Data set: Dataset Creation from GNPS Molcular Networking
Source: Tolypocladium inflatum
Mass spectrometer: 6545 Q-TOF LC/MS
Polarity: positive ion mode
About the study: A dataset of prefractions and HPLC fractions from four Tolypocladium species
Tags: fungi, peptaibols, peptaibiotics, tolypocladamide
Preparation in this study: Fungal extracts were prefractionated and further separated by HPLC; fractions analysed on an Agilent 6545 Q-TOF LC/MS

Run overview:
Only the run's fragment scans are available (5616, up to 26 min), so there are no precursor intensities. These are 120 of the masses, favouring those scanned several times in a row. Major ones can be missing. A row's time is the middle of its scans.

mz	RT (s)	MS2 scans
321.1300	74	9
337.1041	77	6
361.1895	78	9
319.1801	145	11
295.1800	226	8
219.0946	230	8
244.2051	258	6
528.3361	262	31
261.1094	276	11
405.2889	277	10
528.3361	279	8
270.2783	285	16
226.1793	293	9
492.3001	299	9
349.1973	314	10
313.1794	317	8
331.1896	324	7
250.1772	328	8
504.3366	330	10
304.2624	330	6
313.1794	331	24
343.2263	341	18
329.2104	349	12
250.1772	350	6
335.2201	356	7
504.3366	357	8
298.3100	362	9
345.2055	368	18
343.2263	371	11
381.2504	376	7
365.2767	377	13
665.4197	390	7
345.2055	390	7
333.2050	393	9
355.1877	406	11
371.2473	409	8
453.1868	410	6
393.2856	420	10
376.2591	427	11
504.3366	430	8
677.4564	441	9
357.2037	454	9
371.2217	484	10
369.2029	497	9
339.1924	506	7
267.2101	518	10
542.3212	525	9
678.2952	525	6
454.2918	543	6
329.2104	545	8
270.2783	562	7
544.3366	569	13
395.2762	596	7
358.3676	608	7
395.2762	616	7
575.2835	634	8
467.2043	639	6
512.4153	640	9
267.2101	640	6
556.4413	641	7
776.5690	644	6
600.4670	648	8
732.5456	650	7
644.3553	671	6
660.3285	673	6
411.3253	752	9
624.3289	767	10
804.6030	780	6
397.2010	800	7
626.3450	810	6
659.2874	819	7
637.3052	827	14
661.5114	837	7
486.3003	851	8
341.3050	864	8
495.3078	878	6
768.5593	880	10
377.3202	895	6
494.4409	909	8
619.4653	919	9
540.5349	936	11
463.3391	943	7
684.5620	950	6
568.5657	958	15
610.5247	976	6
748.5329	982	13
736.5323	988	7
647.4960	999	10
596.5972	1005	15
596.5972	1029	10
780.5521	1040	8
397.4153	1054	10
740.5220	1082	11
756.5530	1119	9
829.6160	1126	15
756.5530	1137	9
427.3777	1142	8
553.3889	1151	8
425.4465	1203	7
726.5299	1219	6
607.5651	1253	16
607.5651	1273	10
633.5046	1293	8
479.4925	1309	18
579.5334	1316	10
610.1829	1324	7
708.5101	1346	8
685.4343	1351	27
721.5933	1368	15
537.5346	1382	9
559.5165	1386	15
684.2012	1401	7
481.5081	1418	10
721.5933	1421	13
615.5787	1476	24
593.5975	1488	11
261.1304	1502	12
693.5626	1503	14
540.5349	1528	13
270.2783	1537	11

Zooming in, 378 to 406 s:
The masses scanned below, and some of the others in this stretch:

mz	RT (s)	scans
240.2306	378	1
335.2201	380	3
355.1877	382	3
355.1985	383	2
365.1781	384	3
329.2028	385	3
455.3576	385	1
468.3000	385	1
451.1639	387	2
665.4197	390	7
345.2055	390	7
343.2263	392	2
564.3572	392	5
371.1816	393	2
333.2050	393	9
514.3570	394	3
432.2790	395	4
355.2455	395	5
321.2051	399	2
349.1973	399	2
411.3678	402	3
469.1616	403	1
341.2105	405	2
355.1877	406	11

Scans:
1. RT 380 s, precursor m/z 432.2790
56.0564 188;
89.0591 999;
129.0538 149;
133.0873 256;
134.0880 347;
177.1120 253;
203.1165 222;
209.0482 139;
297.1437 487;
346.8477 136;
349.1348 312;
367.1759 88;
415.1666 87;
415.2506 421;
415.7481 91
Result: Ion formula probably C18H42NO10+. This spectrum alone may not be enough to confirm it.

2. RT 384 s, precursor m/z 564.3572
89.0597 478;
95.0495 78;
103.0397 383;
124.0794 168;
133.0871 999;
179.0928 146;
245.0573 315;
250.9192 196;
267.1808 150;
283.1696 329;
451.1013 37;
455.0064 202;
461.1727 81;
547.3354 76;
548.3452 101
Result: Ion formula probably C24H54NO13+.

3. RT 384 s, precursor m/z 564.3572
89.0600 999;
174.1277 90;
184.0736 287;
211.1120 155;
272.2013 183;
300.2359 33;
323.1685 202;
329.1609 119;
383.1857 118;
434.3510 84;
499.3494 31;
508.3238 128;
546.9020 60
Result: [M+NH4]+ of C24H50O13, probably dodecaethylene glycol, OCCOCCOCCOCCOCCOCCOCCOCCOCCOCCOCCOCCO. A better scan would help confirm this.
Possible structures for C24H50O13 [M+NH4]+ (probability): dodecaethylene glycol, OCCOCCOCCOCCOCCOCCOCCOCCOCCOCCOCCOCCO (0.78) | COC(COCCOCCOCCOCCOCCOCCOCCOCCOCCOCCO)OC (0.03) | something else (0.19)
Peak formulas, by exact mass: m/z 272.2013 C18H26NO+ | m/z 211.1120 C15H15O+ | m/z 174.1277 C12H16N+ | m/z 89.0600 C4H9O2+ (piece *CCOCCO)

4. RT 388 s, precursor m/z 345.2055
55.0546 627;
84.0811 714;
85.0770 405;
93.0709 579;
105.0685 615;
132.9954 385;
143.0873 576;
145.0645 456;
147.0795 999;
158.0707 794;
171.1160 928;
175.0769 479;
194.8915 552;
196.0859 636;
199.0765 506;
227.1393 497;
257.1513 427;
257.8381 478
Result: Small ions: 158.0707 C9H8N3+, 84.0811 C5H10N+, 55.0546 C4H7+. Often a marker: 84.0811 (lysine or pipecolate immonium); isomers are possible.

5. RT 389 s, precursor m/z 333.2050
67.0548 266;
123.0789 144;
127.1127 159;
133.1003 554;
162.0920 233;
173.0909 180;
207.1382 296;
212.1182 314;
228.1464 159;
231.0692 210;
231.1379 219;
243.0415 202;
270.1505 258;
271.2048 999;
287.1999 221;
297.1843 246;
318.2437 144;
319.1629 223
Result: Ion formula probably C20H29O4+.
Peak formulas, by exact mass: m/z 297.1843 C20H25O2+ (2 H2O lost) | m/z 287.1999 C19H27O2+ (CH2O2 lost) | m/z 271.2048 C19H27O+ (CH2O3 lost) | m/z 231.1379 C15H19O2+ | m/z 207.1382 C13H19O2+ | m/z 133.1003 C10H13+ | m/z 67.0548 C5H7+

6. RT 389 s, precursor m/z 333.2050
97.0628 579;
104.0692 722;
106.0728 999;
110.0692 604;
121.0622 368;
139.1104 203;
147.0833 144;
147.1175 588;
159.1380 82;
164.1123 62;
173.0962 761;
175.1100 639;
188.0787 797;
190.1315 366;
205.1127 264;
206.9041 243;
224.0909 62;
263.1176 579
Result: Ion formula probably C20H29O4+. A better scan would help confirm this. Much of the strong signal is not assigned to this ion.

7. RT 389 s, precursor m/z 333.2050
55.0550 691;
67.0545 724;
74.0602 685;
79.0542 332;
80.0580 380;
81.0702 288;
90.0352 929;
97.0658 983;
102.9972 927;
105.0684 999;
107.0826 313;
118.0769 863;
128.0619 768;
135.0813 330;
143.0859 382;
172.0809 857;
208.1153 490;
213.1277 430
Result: Ion formula probably C20H29O4+. Another ion of the same compound would help confirm this.

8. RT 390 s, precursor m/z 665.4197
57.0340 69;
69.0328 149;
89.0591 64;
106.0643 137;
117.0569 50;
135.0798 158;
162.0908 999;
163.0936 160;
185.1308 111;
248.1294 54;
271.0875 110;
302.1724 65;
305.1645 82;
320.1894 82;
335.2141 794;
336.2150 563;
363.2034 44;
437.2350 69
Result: Small ions: 162.0908 C10H12NO+, 135.0798 C9H11O+.

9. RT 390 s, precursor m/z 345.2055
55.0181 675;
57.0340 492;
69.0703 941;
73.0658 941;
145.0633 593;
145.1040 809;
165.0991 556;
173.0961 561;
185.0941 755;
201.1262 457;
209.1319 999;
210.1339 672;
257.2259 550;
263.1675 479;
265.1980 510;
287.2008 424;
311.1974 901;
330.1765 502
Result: Small ions: 55.0181 C3H3O+.

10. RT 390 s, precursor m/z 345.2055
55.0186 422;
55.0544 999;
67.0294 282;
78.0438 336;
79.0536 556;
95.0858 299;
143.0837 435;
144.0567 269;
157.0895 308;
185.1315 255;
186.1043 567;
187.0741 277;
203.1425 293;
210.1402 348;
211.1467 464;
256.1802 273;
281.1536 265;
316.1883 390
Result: Composition C21H29O4+; not identified further.
Peak formulas, by exact mass: m/z 281.1536 C19H21O2+ | m/z 210.1402 C16H18+• | m/z 203.1425 C14H19O+ | m/z 186.1043 C13H14O+• | m/z 185.1315 C14H17+ | m/z 144.0567 C10H8O+• | m/z 95.0858 C7H11+ | m/z 79.0536 C6H7+ | m/z 55.0544 C4H7+ | m/z 55.0186 C3H3O+

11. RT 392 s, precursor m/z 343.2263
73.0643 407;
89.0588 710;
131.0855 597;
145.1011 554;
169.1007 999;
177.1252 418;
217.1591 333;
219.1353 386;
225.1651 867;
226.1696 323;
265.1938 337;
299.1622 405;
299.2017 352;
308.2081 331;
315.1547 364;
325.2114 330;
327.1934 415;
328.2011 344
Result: Composition C22H31O3+; not identified further.

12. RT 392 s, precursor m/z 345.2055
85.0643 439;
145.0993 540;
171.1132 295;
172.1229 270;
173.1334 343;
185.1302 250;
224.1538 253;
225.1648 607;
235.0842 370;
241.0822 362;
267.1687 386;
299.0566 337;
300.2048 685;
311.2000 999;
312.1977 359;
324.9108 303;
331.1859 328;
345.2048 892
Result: Ion formula probably C21H29O4+. Much of the strong signal is not assigned to this ion.

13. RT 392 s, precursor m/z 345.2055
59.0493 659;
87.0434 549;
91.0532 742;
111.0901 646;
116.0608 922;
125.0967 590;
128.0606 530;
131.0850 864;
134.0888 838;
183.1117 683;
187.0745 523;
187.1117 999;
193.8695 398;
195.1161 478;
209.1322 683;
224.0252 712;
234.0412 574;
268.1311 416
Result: Composition C21H29O4+; not identified further.

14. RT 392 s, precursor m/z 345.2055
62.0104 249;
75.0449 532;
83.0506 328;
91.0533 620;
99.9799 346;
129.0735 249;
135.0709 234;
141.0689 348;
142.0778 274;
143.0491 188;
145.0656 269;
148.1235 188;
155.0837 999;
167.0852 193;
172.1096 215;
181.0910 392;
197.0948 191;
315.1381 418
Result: Ion formula probably C21H29O4+.

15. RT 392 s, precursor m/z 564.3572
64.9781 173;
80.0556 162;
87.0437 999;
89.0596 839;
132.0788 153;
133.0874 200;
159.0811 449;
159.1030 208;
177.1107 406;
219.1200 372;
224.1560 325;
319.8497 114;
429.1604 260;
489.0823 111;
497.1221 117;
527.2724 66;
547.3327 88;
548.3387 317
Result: [M+NH4]+ of C24H50O13; best candidate, uncertain: dodecaethylene glycol, OCCOCCOCCOCCOCCOCCOCCOCCOCCOCCOCCOCCO.
Possible structures for C24H50O13 [M+NH4]+ (probability): dodecaethylene glycol, OCCOCCOCCOCCOCCOCCOCCOCCOCCOCCOCCOCCO (0.70) | something else (0.30)
Peak formulas, by exact mass: m/z 547.3327 C24H51O13+ (NH3 lost) | m/z 224.1560 C17H20+• | m/z 159.0811 C11H11O+ | m/z 89.0596 C4H9O2+ | m/z 87.0437 C4H7O2+

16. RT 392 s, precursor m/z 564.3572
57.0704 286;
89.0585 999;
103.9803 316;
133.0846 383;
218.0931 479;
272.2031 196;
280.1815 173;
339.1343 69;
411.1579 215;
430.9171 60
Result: Composition C24H54NO13+; not identified further. A better scan would help confirm this.

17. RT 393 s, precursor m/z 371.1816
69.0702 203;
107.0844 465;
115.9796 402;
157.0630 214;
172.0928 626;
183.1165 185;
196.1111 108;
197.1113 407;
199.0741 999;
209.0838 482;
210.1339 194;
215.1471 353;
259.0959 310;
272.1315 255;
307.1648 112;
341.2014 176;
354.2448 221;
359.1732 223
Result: Mass differences fit CH2O2 + H2O to 307.1648. Small ions: 69.0702 C5H9+.

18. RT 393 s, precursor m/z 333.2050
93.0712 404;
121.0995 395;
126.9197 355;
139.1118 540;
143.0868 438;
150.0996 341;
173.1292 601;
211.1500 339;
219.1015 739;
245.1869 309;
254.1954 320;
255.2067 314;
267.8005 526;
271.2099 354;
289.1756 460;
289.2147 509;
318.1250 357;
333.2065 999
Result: Ion formula probably C20H29O4+. A better scan would help confirm this.

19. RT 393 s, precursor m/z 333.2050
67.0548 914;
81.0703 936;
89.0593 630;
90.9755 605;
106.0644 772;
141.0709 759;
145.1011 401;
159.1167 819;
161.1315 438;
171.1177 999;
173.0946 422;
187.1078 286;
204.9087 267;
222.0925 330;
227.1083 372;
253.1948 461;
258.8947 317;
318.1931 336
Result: Ion formula probably C20H29O4+. A better scan would help confirm this.

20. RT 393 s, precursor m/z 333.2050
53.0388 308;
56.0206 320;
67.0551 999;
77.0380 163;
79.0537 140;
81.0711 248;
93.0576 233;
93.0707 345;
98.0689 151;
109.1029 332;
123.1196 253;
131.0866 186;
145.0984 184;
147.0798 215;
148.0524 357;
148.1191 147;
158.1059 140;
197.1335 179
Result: Ion formula probably C20H29O4+. A better scan would help confirm this.

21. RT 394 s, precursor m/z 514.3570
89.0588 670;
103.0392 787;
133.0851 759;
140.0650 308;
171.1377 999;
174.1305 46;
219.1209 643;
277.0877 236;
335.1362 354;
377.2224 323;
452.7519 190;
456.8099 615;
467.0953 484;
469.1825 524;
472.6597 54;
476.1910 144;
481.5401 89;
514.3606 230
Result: Composition C24H52NO10+; not identified further. A better scan would help confirm this.

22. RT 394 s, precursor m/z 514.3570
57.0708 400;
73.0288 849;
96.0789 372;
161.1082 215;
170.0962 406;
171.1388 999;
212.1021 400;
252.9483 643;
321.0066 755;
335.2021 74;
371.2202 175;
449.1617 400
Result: Composition C24H52NO10+; not identified further. A better scan would help confirm this.

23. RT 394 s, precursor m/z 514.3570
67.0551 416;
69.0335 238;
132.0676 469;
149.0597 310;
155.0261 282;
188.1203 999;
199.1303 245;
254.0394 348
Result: Ion formula probably C24H52NO10+. A better scan would help confirm this.

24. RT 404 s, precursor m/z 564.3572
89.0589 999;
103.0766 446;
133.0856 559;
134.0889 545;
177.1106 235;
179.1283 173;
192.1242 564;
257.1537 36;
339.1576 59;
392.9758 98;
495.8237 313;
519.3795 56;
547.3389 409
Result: [M+NH4]+ of C24H50O13; best candidate, uncertain: dodecaethylene glycol, OCCOCCOCCOCCOCCOCCOCCOCCOCCOCCOCCOCCO.

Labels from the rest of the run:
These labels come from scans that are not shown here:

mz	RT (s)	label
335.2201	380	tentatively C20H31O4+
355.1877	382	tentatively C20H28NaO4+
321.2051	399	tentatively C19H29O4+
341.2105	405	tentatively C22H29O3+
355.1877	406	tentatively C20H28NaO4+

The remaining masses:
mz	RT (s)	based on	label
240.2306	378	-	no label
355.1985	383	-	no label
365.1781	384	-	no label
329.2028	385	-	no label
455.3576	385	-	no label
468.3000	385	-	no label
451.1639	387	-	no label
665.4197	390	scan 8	no label
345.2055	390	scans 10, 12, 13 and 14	C21H29O4+
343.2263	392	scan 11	probably C22H31O3+
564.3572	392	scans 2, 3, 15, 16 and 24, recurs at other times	likely dodecaethylene glycol, C24H50O13 [M+NH4]+, usually a lab contaminant (perhaps background, or a peak's tail)
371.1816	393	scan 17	no label
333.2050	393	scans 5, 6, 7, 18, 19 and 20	tentatively C20H29O4+
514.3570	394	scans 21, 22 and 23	probably C24H52NO10+
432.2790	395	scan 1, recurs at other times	tentatively C18H42NO10+ (perhaps background, or a peak's tail)
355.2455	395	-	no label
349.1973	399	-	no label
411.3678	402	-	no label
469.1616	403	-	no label